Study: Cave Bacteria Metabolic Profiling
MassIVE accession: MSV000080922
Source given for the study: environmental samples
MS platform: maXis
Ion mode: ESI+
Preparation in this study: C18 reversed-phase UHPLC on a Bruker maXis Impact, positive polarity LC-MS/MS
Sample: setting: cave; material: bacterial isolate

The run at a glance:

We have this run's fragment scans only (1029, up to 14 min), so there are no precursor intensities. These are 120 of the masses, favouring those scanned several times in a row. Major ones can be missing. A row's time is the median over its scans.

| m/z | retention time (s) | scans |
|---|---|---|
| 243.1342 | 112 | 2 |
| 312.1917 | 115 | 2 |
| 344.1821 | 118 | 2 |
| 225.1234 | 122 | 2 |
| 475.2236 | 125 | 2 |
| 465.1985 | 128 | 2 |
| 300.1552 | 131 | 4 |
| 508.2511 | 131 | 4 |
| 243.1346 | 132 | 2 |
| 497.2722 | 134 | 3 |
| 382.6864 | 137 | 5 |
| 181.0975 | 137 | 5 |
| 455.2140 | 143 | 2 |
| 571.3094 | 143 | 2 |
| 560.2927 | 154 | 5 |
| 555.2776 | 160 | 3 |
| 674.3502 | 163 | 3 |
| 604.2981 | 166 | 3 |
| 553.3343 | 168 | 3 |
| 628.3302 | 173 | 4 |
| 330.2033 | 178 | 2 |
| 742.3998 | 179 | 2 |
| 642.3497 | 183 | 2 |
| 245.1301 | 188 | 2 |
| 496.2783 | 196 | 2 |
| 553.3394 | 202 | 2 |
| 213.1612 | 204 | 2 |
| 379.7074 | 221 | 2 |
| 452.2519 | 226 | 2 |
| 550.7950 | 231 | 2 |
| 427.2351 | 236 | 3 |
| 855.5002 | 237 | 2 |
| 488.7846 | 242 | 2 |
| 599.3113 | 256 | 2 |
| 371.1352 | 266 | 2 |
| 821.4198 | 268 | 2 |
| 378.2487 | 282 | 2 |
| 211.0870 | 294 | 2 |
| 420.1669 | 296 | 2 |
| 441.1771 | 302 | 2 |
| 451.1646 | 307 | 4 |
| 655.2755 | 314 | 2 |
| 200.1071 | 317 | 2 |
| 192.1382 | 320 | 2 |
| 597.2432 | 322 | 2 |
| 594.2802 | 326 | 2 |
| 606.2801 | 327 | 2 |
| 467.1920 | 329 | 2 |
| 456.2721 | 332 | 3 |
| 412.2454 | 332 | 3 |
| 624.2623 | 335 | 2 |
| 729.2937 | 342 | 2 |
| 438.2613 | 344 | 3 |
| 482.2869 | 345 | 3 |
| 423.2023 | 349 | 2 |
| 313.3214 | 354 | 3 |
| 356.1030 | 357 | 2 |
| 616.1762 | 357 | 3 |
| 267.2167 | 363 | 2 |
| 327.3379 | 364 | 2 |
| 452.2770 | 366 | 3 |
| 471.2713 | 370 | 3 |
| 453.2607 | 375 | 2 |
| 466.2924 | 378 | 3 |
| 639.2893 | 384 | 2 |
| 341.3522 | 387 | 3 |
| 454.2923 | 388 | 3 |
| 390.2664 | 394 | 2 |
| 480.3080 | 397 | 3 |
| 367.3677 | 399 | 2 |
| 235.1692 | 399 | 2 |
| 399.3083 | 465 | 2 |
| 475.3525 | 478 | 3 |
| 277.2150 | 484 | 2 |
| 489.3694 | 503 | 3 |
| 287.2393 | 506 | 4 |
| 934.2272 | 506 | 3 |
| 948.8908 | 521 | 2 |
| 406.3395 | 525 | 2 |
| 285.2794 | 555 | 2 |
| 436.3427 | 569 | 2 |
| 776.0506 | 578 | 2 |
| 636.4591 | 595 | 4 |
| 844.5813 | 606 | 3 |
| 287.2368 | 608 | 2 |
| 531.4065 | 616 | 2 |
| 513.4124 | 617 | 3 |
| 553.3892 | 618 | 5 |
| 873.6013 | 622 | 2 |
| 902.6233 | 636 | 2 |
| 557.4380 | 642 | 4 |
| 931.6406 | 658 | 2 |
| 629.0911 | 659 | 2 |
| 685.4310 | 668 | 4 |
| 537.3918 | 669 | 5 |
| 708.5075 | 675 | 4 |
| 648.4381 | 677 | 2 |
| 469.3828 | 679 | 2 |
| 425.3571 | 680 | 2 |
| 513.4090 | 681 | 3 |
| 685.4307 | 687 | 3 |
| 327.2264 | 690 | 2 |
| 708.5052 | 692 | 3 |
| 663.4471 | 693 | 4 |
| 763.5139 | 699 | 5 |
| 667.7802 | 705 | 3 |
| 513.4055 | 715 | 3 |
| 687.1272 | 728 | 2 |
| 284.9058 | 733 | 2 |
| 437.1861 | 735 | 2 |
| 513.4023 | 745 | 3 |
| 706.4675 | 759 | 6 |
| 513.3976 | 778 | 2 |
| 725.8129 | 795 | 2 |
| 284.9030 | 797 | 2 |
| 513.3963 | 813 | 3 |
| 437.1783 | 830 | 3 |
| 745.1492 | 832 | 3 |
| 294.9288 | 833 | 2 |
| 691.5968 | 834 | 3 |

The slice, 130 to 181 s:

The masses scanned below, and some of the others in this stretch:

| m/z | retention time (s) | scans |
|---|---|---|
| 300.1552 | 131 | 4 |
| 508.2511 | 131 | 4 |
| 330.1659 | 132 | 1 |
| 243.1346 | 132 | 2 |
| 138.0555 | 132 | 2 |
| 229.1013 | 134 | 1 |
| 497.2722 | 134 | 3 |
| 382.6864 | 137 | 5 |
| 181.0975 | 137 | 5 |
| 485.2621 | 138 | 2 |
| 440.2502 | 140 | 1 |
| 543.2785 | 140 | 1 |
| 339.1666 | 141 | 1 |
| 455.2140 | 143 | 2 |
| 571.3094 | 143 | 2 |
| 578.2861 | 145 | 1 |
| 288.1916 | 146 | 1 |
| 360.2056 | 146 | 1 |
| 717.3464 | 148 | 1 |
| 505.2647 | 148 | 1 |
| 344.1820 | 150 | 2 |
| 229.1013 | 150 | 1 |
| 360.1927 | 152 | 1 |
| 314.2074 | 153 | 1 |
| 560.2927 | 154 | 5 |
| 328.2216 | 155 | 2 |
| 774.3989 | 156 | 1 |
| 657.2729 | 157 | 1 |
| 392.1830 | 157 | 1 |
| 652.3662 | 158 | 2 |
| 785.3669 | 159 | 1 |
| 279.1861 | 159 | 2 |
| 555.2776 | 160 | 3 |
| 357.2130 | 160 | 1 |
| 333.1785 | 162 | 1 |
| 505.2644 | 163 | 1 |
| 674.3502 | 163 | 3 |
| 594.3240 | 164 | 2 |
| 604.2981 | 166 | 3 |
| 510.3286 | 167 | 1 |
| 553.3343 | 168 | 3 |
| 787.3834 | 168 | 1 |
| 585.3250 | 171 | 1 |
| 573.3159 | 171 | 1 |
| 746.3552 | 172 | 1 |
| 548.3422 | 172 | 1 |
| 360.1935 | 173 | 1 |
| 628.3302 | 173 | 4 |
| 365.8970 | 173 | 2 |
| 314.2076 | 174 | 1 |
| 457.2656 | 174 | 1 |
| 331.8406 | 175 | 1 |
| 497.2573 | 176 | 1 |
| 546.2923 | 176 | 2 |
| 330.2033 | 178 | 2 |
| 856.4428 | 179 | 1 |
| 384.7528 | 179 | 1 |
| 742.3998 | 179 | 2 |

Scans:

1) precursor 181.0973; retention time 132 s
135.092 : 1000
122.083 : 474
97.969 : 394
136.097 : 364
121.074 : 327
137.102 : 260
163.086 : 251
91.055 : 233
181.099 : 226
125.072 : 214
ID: Best ion formula, uncertain: C9H13N2O2+. May be an in-source fragment. Some main peaks are unassigned, so the spectrum may be mixed.

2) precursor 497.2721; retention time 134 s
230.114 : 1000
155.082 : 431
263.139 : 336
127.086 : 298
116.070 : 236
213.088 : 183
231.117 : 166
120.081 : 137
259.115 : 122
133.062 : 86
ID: Likely formula C22H36N6O7 ([M+H]+, ion C22H37N6O7+). Estimated probability 0.85.
Peak assignments:
- 263.139 = C14H19N2O3+
- 230.114 = C9H16N3O4+
- 155.082 = C7H11N2O2+
- 133.062 = C4H9N2O3+
- 127.086 = C6H11N2O+
- 120.081 = C8H10N+
- 116.070 = C5H10NO2+
Possible structures for C22H36N6O7 [M+H]+ (probability):
- CCC(C)C(NC(=O)C1CCCN1C(=O)CN)C(=O)N1CCCC1C(=O)NC(CC(N)=O)C(=O)O 10%
- CCC(C)C(NC(=O)CNC(=O)C1CCCN1)C(=O)N1CCCC1C(=O)NC(CC(N)=O)C(=O)O (in silico) 3%
- something else 87%

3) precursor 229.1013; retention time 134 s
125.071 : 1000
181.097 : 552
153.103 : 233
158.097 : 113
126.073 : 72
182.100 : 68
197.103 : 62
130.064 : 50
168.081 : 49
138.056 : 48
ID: [M+H]+ of C10H16N2O2S; a weak lead is cyclo(methionylpropyl), CSCCC1NC(=O)C2CCCN2C1=O or something close to it. Estimated probability 0.52.
Peak assignments:
- 181.097 = C9H13N2O2+ loss of CH4S
- 153.103 = C8H13N2O+ loss of C2H4OS
- 138.056 = C7H8NO2+ loss of C3H9NS
- 130.064 = C9H8N+
- 125.071 = C6H9N2O+ loss of C4H8OS

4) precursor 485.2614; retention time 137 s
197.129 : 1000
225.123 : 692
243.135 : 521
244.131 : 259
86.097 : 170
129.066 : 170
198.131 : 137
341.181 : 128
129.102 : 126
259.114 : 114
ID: Best ion formula, uncertain: C22H37N4O8+. Estimated probability 0.63.
Peak assignments:
- 341.181 = C15H25N4O5+ loss of C7H12O3
- 243.135 = C11H19N2O4+
- 225.123 = C11H17N2O3+
- 197.129 = C10H17N2O2+
- 129.102 = C6H13N2O+
- 129.066 = C5H9N2O2+
- 86.097 = C5H12N+

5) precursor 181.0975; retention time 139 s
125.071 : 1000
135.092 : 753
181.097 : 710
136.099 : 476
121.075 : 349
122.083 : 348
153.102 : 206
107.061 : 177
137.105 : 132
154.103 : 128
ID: Ion formula C9H13N2O2+; adduct and structure open. Estimated probability 0.96.
Peak assignments:
- 181.097 = C9H13N2O2+ precursor
- 153.102 = C8H13N2O+ loss of CO
- 135.092 = C8H11N2+ loss of CH2O2
- 125.071 = C6H9N2O+ loss of C3H4O
- 121.075 = C7H9N2+ loss of C2H4O2
- 107.061 = C6H7N2+ loss of C3H6O2

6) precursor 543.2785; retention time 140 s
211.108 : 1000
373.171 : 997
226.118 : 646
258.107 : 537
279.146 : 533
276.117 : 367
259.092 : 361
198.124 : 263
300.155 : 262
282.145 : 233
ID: Likely formula C23H38N6O9 ([M+H]+, ion C23H39N6O9+). A better scan would help confirm this. Estimated probability 0.87.
Peak assignments:
- 300.155 = C13H22N3O5+
- 282.145 = C13H20N3O4+
- 226.118 = C10H16N3O3+
- 211.108 = C10H15N2O3+
- 198.124 = C9H16N3O2+

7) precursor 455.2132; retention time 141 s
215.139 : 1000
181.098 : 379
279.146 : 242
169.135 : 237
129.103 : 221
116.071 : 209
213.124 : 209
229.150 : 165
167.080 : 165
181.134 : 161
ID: Likely formula C20H30N4O8 ([M+H]+, ion C20H31N4O8+). A better scan would help confirm this. Estimated probability 0.86.
Peak assignments:
- 215.139 = C10H19N2O3+
- 213.124 = C10H17N2O3+
- 181.134 = C10H17N2O+
- 181.098 = C9H13N2O2+
- 169.135 = C9H17N2O+
- 167.080 = C8H11N2O2+
- 129.103 = C6H13N2O+
- 116.071 = C5H10NO2+
Possible structures for C20H30N4O8 [M+H]+ (probability):
- CC(C)C(NC(=O)C1CCCN1C(=O)C(CCC(=O)O)NC(=O)C1CCC(=O)N1)C(=O)O (in silico) 13%
- something else 87%

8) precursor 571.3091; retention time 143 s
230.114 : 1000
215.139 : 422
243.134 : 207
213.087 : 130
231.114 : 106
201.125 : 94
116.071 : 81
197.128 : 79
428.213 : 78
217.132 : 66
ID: Likely formula C25H42N6O9 ([M+H]+, ion C25H43N6O9+). Estimated probability 0.95. Class: Polypeptides.
Peak assignments:
- 230.114 = C9H16N3O4+
- 215.139 = C10H19N2O3+
- 201.125 = C9H17N2O3+
- 197.128 = C10H17N2O2+
- 116.071 = C5H10NO2+
Possible structures for C25H42N6O9 [M+H]+ (probability):
- CCC(C)C(NC(=O)C(N)CCC(=O)O)C(=O)NC(C(=O)N1CCCC1C(=O)NC(CC(N)=O)C(=O)O)C(C)C 49%
- something else 51%

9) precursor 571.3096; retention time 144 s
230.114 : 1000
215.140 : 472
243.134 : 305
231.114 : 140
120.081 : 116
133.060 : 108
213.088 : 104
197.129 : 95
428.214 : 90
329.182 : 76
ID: Likely formula C25H42N6O9 ([M+H]+, ion C25H43N6O9+). Estimated probability 0.95.
Peak assignments:
- 230.114 = C9H16N3O4+
- 215.140 = C10H19N2O3+
- 197.129 = C10H17N2O2+
- 133.060 = C4H9N2O3+
- 120.081 = C8H10N+
Possible structures for C25H42N6O9 [M+H]+ (probability):
- CCC(C)C(NC(=O)C(N)CCC(=O)O)C(=O)NC(C(=O)N1CCCC1C(=O)NC(CC(N)=O)C(=O)O)C(C)C 49%
- something else 51%

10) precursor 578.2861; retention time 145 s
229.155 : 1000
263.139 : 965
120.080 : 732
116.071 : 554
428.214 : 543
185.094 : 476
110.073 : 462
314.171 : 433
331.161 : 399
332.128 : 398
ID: Best ion formula, uncertain: C24H44N5O9S+. A better scan would help confirm this. Estimated probability 0.71.
Peak assignments:
- 332.128 = C13H22N3O5S+
- 263.139 = C14H19N2O3+
- 229.155 = C11H21N2O3+
- 185.094 = C8H13N2O3+
- 120.080 = C8H10N+
- 116.071 = C5H10NO2+

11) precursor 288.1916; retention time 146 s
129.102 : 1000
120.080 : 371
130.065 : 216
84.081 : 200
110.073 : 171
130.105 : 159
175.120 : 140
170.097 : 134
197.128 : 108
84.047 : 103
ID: Likely formula C13H25N3O4 ([M+H]+, ion C13H26N3O4+). A better scan would help confirm this. Estimated probability 0.92.
Peak assignments:
- 197.128 = C10H17N2O2+ loss of C3H9NO2
- 170.097 = C12H12N+
- 130.065 = C9H8N+
- 129.102 = C6H13N2O+ loss of C7H13NO3
- 120.080 = C8H10N+
- 84.081 = C5H10N+
Possible structures for C13H25N3O4 [M+H]+ (probability):
- Ile-Gly-Val, CCC(C)C(N)C(=O)NCC(=O)NC(C(=O)O)C(C)C 13%
- something else 87%

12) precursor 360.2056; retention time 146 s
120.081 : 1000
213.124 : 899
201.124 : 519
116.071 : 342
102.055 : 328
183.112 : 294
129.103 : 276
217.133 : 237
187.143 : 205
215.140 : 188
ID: Fragments with one fitting formula: 116.071 C5H10NO2+, 102.055 C4H8NO2+. Tentative formulas, best first: C16H31N3O4P+ 0.09.

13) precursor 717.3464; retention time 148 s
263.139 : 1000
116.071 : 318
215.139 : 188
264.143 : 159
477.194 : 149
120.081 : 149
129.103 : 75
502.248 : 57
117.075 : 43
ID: Likely formula C34H48N6O11 ([M+H]+, ion C34H49N6O11+). Estimated probability 0.77.
Peak assignments:
- 263.139 = C14H19N2O3+
- 215.139 = C10H19N2O3+
- 129.103 = C6H13N2O+
- 120.081 = C8H10N+
- 116.071 = C5H10NO2+

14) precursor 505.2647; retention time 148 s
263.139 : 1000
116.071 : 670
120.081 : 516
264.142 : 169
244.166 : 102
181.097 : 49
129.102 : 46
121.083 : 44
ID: Likely formula C25H36N4O7 ([M+H]+, ion C25H37N4O7+). Estimated probability 0.90.
Peak assignments:
- 263.139 = C14H19N2O3+
- 244.166 = C11H22N3O3+
- 181.097 = C9H13N2O2+
- 129.102 = C6H13N2O+
- 120.081 = C8H10N+
- 116.071 = C5H10NO2+

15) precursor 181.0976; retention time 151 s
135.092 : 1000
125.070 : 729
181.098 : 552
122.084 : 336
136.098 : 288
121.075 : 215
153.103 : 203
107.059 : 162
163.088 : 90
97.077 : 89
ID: Ion formula C9H13N2O2+; adduct and structure open. May be an in-source fragment. Estimated probability 0.99.
Peak assignments:
- 181.098 = C9H13N2O2+ precursor
- 163.088 = C9H11N2O+ loss of H2O
- 153.103 = C8H13N2O+ loss of CO
- 135.092 = C8H11N2+ loss of CH2O2
- 125.070 = C6H9N2O+ loss of C3H4O
- 121.075 = C7H9N2+ loss of C2H4O2
- 107.059 = C6H7N2+ loss of C3H6O2
- 97.077 = C5H9N2+ loss of C4H4O2

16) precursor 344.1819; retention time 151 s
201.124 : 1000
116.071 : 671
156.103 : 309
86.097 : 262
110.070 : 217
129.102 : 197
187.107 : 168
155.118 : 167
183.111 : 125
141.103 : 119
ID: [M+H]+ of C15H25N3O6; a weak lead is Asp-Ile-Pro, CCC(C)C(NC(=O)C(N)CC(=O)O)C(=O)N1CCCC1C(=O)O or something close to it. Estimated probability 0.51.
Peak assignments:
- 201.124 = C9H17N2O3+ loss of C6H9NO3
- 187.107 = C8H15N2O3+ loss of C7H11NO3
- 156.103 = C8H14NO2+ loss of C7H12N2O4
- 155.118 = C8H15N2O+ loss of C7H11NO5
- 141.103 = C7H13N2O+
- 129.102 = C6H13N2O+
- 116.071 = C5H10NO2+
- 110.070 = C5H8N3+
- 86.097 = C5H12N+
Possible structures for C15H25N3O6 [M+H]+ (probability):
- Asp-Ile-Pro, CCC(C)C(NC(=O)C(N)CC(=O)O)C(=O)N1CCCC1C(=O)O 38%
- Asp-Leu-Pro, CC(C)CC(NC(=O)C(N)CC(=O)O)C(=O)N1CCCC1C(=O)O 4%
- something else 58%

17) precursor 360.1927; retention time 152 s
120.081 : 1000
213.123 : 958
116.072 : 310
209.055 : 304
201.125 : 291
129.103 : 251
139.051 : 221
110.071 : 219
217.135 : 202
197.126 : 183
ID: [M+H]+ of C19H25N3O4; a weak lead is Pro-Phe-Pro, O=C(NC(Cc1ccccc1)C(=O)N1CCCC1C(=O)O)C1CCCN1 or something close to it. A better scan would help confirm this. Estimated probability 0.51.
Peak assignments:
- 217.135 = C13H17N2O+ loss of C6H9NO3
- 213.123 = C10H17N2O3+ loss of C9H9NO
- 209.055 = C9H9N2O4+ loss of C10H17N
- 201.125 = C9H17N2O3+ loss of C10H9NO
- 197.126 = C10H17N2O2+ loss of C9H9NO2
- 139.051 = C6H7N2O2+
- 129.103 = C6H13N2O+
- 120.081 = C8H10N+
- 116.072 = C5H10NO2+
- 110.071 = C5H8N3+
Possible structures for C19H25N3O4 [M+H]+ (probability):
- Pro-Phe-Pro, O=C(NC(Cc1ccccc1)C(=O)N1CCCC1C(=O)O)C1CCCN1 36%
- something else 64%

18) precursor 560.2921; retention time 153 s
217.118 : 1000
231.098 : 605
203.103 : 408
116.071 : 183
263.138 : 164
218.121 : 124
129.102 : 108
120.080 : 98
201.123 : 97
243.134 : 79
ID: Likely formula C24H41N5O10 ([M+H]+, ion C24H42N5O10+). Estimated probability 0.92.
Peak assignments:
- 263.138 = C14H19N2O3+
- 243.134 = C11H19N2O4+
- 231.098 = C9H15N2O5+
- 217.118 = C9H17N2O4+
- 203.103 = C8H15N2O4+
- 201.123 = C9H17N2O3+
- 129.102 = C6H13N2O+
- 120.080 = C8H10N+
- 116.071 = C5H10NO2+
Possible structures for C24H41N5O10 [M+H]+ (probability):
- CCC(C)C(NC(=O)C(CCC(=O)O)NC(=O)C(N)C(C)O)C(=O)N1CCCC1C(=O)NC(C(=O)O)C(C)O (in silico) 12%
- CC(C)CC(NC(=O)C(CCC(=O)O)NC(=O)C(N)C(C)O)C(=O)N1CCCC1C(=O)NC(C(=O)O)C(C)O (in silico) 7%
- something else 81%

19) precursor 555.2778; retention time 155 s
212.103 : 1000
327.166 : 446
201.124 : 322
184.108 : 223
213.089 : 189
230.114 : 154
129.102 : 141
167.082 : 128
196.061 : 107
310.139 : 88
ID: Likely formula C24H38N6O9 ([M+H]+, ion C24H39N6O9+). Estimated probability 0.95.
Peak assignments:
- 230.114 = C9H16N3O4+
- 212.103 = C9H14N3O3+
- 201.124 = C9H17N2O3+
- 184.108 = C8H14N3O2+
- 167.082 = C8H11N2O2+
- 129.102 = C6H13N2O+
Possible structures for C24H38N6O9 [M+H]+ (probability):
- CCC(C)C(NC(=O)C(N)CC(=O)O)C(=O)N1CCCC1C(=O)NC(CC(N)=O)C(=O)N1CCCC1C(=O)O (in silico) 7%
- CC(C)CC(NC(=O)C(N)CC(=O)O)C(=O)N1CCCC1C(=O)NC(CC(N)=O)C(=O)N1CCCC1C(=O)O (in silico) 3%
- something else 90%

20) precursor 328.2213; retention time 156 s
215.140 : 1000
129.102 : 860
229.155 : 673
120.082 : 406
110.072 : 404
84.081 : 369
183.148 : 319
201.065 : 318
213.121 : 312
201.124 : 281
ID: Likely formula C16H29N3O4 ([M+H]+, ion C16H30N3O4+). A better scan would help confirm this. Estimated probability 0.90.
Peak assignments:
- 229.155 = C11H21N2O3+ loss of C5H9NO
- 215.140 = C10H19N2O3+ loss of C6H11NO
- 213.121 = C10H17N2O3+ loss of C6H13NO
- 201.124 = C9H17N2O3+ loss of C7H13NO
- 183.148 = C10H19N2O+ loss of C6H11NO3
- 129.102 = C6H13N2O+ loss of C10H17NO3
- 120.082 = C8H10N+
- 110.072 = C5H8N3+
- 84.081 = C5H10N+
Possible structures for C16H29N3O4 [M+H]+ (probability):
- Val-Leu-Pro, CC(C)CC(NC(=O)C(N)C(C)C)C(=O)N1CCCC1C(=O)O 23%
- Val-Ile-Pro, CCC(C)C(NC(=O)C(N)C(C)C)C(=O)N1CCCC1C(=O)O 9%
- something else 68%

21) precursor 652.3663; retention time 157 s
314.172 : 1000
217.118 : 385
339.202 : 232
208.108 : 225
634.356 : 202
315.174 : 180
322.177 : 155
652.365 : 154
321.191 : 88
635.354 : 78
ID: Likely formula C30H49N7O9 ([M+H]+, ion C30H50N7O9+). Estimated probability 0.96. Class: Polypeptides.
Peak assignments:
- 652.365 = C30H50N7O9+ precursor
- 634.356 = C30H48N7O8+ loss of H2O
- 208.108 = C10H14N3O2+
Possible structures for C30H49N7O9 [M+H]+ (probability):
- CC(C)CC(NC(=O)C1CCCN1C(=O)C(N)CCC(N)=O)C(=O)N1CCCC1C(=O)N1CCCC1C(=O)NC(C(=O)O)C(C)O (in silico) 16%
- something else 84%

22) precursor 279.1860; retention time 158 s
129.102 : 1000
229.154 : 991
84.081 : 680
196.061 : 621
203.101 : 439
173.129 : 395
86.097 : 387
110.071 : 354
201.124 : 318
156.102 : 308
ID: Fragments with one fitting formula: 86.097 C5H12N+, 84.081 C5H10N+. Possible markers: 86.097 (leucine or isoleucine immonium), 84.081 (lysine or pipecolate immonium).

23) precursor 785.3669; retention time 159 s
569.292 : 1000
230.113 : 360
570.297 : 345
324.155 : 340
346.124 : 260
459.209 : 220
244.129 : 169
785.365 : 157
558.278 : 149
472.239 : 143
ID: Best ion formula, uncertain: C33H53N8O14+. Estimated probability 0.59.

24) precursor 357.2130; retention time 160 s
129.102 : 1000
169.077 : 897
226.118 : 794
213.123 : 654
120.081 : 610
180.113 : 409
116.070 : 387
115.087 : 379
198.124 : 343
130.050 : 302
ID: Likely formula C16H28N4O5 ([M+H]+, ion C16H29N4O5+). Estimated probability 0.75.
Peak assignments:
- 226.118 = C10H16N3O3+ loss of C6H13NO2
- 213.123 = C10H17N2O3+ loss of C6H12N2O2
- 198.124 = C9H16N3O2+ loss of C7H13NO3
- 180.113 = C9H14N3O+ loss of C7H15NO4
- 169.077 = C11H9N2+
- 130.050 = C5H8NO3+
- 129.102 = C6H13N2O+
- 120.081 = C8H10N+
- 116.070 = C5H10NO2+
- 115.087 = C5H11N2O+

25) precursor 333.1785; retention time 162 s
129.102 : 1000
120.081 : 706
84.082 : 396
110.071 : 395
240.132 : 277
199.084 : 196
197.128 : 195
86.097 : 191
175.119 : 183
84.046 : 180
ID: Best ion formula, uncertain: C16H26N2NaO4+. Another ion of the same compound would help confirm this. Estimated probability 0.58.
Peak assignments:
- 199.084 = C10H12N2NaO+ loss of C6H14O3
- 175.119 = C9H16N2Na+ loss of C7H10O4
- 129.102 = C6H13N2O+
- 120.081 = C8H10N+
- 86.097 = C5H12N+
- 84.082 = C5H10N+
- 84.046 = C4H6NO+

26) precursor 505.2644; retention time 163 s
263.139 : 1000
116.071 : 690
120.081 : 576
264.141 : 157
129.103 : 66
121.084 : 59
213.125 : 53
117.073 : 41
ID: Ion formula C25H37N4O7+; adduct and structure open. Estimated probability 0.95.
Peak assignments:
- 263.139 = C14H19N2O3+
- 129.103 = C6H13N2O+
- 120.081 = C8H10N+
- 116.071 = C5H10NO2+

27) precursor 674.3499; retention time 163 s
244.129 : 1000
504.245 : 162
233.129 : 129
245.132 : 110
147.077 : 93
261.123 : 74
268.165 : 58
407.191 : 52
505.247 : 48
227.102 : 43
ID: Likely formula C32H47N7O9 ([M+H]+, ion C32H48N7O9+). Estimated probability 0.97.
Peak assignments:
- 261.123 = C14H17N2O3+
- 233.129 = C13H17N2O2+
- 147.077 = C5H11N2O3+
Possible structures for C32H47N7O9 [M+H]+ (probability):
- CC(N)C(=O)NC(C(=O)N1CCCC1C(=O)NC(Cc1ccc(O)cc1)C(=O)N1CCCC1C(=O)NC(CCC(N)=O)C(=O)O)C(C)C 51%
- something else 49%

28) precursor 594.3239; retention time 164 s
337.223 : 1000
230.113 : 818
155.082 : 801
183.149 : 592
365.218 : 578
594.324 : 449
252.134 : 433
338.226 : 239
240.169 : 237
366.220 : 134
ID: [M+H]+ of C27H43N7O8; a weak lead is CCC(C)C(NC(=O)C1CCCN1C(=O)CNC(=O)C1CCCN1)C(=O)N1CCCC1C(=O)NC(CC(N)=O)C(=O)O or something close to it. Estimated probability 0.67.
Peak assignments:
- 594.324 = C27H44N7O8+ precursor
- 252.134 = C12H18N3O3+
- 183.149 = C10H19N2O+
- 155.082 = C7H11N2O2+

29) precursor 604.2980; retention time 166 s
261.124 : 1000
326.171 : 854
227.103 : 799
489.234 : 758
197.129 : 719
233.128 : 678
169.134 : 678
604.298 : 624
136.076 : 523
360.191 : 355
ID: Likely beta-casochemotide-1, CC(C)C(NC(=O)C1CCCN1C(=O)C(N)Cc1ccc(O)cc1)C(=O)NC(CCC(=O)O)C(=O)N1CCCC1C(=O)O or a close isomer (C29H41N5O9, [M+H]+). Estimated probability 0.74. Class: Polypeptides.
Peak assignments:
- 604.298 = C29H42N5O9+ precursor
- 489.234 = C24H33N4O7+ loss of C5H9NO2
- 261.124 = C14H17N2O3+
- 233.128 = C13H17N2O2+
- 227.103 = C10H15N2O4+
- 197.129 = C10H17N2O2+
- 169.134 = C9H17N2O+
- 136.076 = C8H10NO+

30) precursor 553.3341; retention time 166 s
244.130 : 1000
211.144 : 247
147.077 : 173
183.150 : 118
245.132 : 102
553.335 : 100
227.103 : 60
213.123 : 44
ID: [M+H]+ of C26H44N6O7; a weak lead is CC(C)CC(N)C(=O)N1CCCC1C(=O)NC(C(=O)N1CCCC1C(=O)NC(CCC(N)=O)C(=O)O)C(C)C or something close to it. Estimated probability 0.54.
Peak assignments:
- 553.335 = C26H45N6O7+ precursor
- 244.130 = C10H18N3O4+
- 213.123 = C10H17N2O3+
- 211.144 = C11H19N2O2+
- 183.150 = C10H19N2O+
- 147.077 = C5H11N2O3+

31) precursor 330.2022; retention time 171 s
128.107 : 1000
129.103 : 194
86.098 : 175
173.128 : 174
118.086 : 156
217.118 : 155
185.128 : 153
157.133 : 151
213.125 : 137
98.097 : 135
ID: Best ion formula, uncertain: C15H28N3O5+. Estimated probability 0.57.
Peak assignments:
- 217.118 = C9H17N2O4+ loss of C6H11NO
- 213.125 = C10H17N2O3+ loss of C5H11NO2
- 185.128 = C9H17N2O2+ loss of C6H11NO3
- 173.128 = C8H17N2O2+ loss of C7H11NO3
- 157.133 = C8H17N2O+ loss of C7H11NO4
- 129.103 = C6H13N2O+
- 128.107 = C7H14NO+
- 118.086 = C5H12NO2+
- 98.097 = C6H12N+
- 86.098 = C5H12N+

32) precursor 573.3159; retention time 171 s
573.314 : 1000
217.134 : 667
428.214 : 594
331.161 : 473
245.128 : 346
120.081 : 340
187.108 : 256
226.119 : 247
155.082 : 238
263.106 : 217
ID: Likely formula C27H40N8O6 ([M+H]+, ion C27H41N8O6+). Estimated probability 0.93.
Peak assignments:
- 573.314 = C27H41N8O6+ precursor
- 226.119 = C10H16N3O3+
- 217.134 = C13H17N2O+
- 187.108 = C8H15N2O3+
- 155.082 = C7H11N2O2+
- 120.081 = C8H10N+

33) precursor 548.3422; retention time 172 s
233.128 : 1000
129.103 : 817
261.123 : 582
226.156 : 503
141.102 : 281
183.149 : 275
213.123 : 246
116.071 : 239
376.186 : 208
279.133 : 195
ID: Fragments with one fitting formula: 116.071 C5H10NO2+.

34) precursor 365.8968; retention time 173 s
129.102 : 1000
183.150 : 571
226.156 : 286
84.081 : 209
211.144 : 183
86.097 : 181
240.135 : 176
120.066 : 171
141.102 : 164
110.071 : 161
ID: Fragments with one fitting formula: 86.097 C5H12N+, 84.081 C5H10N+. Possible markers: 86.097 (leucine or isoleucine immonium), 84.081 (lysine or pipecolate immonium).

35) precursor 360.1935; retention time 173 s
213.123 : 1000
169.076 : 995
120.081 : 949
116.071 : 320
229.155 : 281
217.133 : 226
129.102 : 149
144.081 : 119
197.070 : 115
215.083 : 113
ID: Likely formula C19H25N3O4 ([M+H]+, ion C19H26N3O4+). Estimated probability 0.95.
Peak assignments:
- 229.155 = C11H21N2O3+ loss of C8H5NO
- 217.133 = C13H17N2O+ loss of C6H9NO3
- 213.123 = C10H17N2O3+ loss of C9H9NO
- 197.070 = C12H9N2O+ loss of C7H17NO3
- 169.076 = C11H9N2+ loss of C8H17NO4
- 144.081 = C10H10N+
- 129.102 = C6H13N2O+
- 120.081 = C8H10N+
- 116.071 = C5H10NO2+
Possible structures for C19H25N3O4 [M+H]+ (probability):
- Phe-Pro-Pro, NC(Cc1ccccc1)C(=O)N1CCCC1C(=O)N1CCCC1C(=O)O 18%
- Pro-Phe-Pro, O=C(NC(Cc1ccccc1)C(=O)N1CCCC1C(=O)O)C1CCCN1 5%
- something else 77%

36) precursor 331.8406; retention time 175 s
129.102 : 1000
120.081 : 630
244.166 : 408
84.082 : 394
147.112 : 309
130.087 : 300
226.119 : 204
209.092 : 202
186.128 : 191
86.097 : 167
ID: Fragments with one fitting formula: 86.097 C5H12N+, 84.082 C5H10N+. Possible markers: 86.097 (leucine or isoleucine immonium), 84.082 (lysine or pipecolate immonium).

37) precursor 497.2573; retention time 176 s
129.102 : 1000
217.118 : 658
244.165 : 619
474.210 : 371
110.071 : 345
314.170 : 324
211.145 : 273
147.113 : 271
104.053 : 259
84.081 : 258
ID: Fragments with one fitting formula: 84.081 C5H10N+. Possible markers: 84.081 (lysine or pipecolate immonium).

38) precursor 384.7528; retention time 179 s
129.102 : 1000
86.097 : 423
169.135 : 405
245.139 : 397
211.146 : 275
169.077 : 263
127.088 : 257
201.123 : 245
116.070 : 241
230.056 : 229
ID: Fragments with one fitting formula: 169.135 C9H17N2O+, 116.070 C5H10NO2+, 86.097 C5H12N+. Possible markers: 86.097 (leucine or isoleucine immonium).

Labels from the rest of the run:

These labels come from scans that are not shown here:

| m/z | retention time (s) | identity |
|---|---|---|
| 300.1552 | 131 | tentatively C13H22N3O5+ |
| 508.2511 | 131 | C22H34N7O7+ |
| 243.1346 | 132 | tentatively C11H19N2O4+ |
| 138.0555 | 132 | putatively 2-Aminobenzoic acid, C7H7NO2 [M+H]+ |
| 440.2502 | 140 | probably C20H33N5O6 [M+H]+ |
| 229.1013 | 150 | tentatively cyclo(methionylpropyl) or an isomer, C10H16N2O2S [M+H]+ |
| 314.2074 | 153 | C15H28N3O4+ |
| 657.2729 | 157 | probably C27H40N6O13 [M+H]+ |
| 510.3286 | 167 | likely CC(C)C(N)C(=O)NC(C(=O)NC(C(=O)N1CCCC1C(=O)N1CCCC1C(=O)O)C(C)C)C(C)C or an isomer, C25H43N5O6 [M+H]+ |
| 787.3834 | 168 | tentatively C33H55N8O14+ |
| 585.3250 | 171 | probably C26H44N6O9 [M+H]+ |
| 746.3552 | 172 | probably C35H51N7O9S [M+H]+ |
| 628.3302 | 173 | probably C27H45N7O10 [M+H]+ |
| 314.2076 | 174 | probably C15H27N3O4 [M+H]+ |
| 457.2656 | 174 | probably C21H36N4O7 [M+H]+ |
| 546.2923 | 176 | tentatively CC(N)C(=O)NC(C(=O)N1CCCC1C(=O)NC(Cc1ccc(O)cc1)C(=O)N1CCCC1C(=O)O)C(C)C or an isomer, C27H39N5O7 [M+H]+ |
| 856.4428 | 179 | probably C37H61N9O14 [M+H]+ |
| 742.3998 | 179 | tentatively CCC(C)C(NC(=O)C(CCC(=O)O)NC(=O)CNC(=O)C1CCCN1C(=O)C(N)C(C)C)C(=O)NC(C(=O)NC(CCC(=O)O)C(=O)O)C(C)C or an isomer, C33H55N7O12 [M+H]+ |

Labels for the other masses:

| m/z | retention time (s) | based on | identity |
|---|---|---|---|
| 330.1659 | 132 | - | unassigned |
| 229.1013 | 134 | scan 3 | tentatively cyclo(methionylpropyl) or an isomer, C10H16N2O2S [M+H]+ |
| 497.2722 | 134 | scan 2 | probably C22H36N6O7 [M+H]+ |
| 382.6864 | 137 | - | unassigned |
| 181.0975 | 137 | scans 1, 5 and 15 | tentatively C9H13N2O2+ (the spectrum may be mixed) |
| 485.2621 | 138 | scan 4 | tentatively C22H37N4O8+ |
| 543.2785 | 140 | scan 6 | probably C23H38N6O9 [M+H]+ |
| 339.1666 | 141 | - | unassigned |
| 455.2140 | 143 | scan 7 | probably C20H30N4O8 [M+H]+ |
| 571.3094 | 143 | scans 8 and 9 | probably C25H42N6O9 [M+H]+ |
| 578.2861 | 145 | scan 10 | tentatively C24H44N5O9S+ |
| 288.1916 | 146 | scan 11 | probably C13H25N3O4 [M+H]+ |
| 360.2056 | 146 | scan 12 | unassigned |
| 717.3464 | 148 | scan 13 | probably C34H48N6O11 [M+H]+ |
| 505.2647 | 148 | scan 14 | probably C25H36N4O7 [M+H]+ |
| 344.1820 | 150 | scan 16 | tentatively Asp-Ile-Pro or an isomer, C15H25N3O6 [M+H]+ |
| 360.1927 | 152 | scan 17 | tentatively Pro-Phe-Pro or an isomer, C19H25N3O4 [M+H]+ |
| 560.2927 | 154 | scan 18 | probably C24H41N5O10 [M+H]+ |
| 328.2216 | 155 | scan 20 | probably C16H29N3O4 [M+H]+ |
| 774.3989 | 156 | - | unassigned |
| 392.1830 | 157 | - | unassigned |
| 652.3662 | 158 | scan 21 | probably C30H49N7O9 [M+H]+ |
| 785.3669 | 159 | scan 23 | tentatively C33H53N8O14+ |
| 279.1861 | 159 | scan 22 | unassigned |
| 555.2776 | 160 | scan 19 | probably C24H38N6O9 [M+H]+ |
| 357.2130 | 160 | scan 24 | probably C16H28N4O5 [M+H]+ |
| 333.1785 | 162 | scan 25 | tentatively C16H26N2NaO4+ |
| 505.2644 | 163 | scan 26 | C25H37N4O7+ |
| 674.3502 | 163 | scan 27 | probably C32H47N7O9 [M+H]+ |
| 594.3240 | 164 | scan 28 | tentatively CCC(C)C(NC(=O)C1CCCN1C(=O)CNC(=O)C1CCCN1)C(=O)N1CCCC1C(=O)NC(CC(N)=O)C(=O)O or an isomer, C27H43N7O8 [M+H]+ |
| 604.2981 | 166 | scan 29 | likely beta-casochemotide-1 or an isomer, C29H41N5O9 [M+H]+ |
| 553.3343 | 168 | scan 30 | tentatively CC(C)CC(N)C(=O)N1CCCC1C(=O)NC(C(=O)N1CCCC1C(=O)NC(CCC(N)=O)C(=O)O)C(C)C or an isomer, C26H44N6O7 [M+H]+ |
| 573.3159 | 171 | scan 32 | probably C27H40N8O6 [M+H]+ |
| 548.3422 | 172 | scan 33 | unassigned |
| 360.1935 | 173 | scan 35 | probably C19H25N3O4 [M+H]+ |
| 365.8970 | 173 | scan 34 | unassigned |
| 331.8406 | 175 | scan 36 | unassigned |
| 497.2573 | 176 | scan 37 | unassigned |
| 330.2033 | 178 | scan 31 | tentatively C15H28N3O5+ |
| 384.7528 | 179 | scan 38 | unassigned |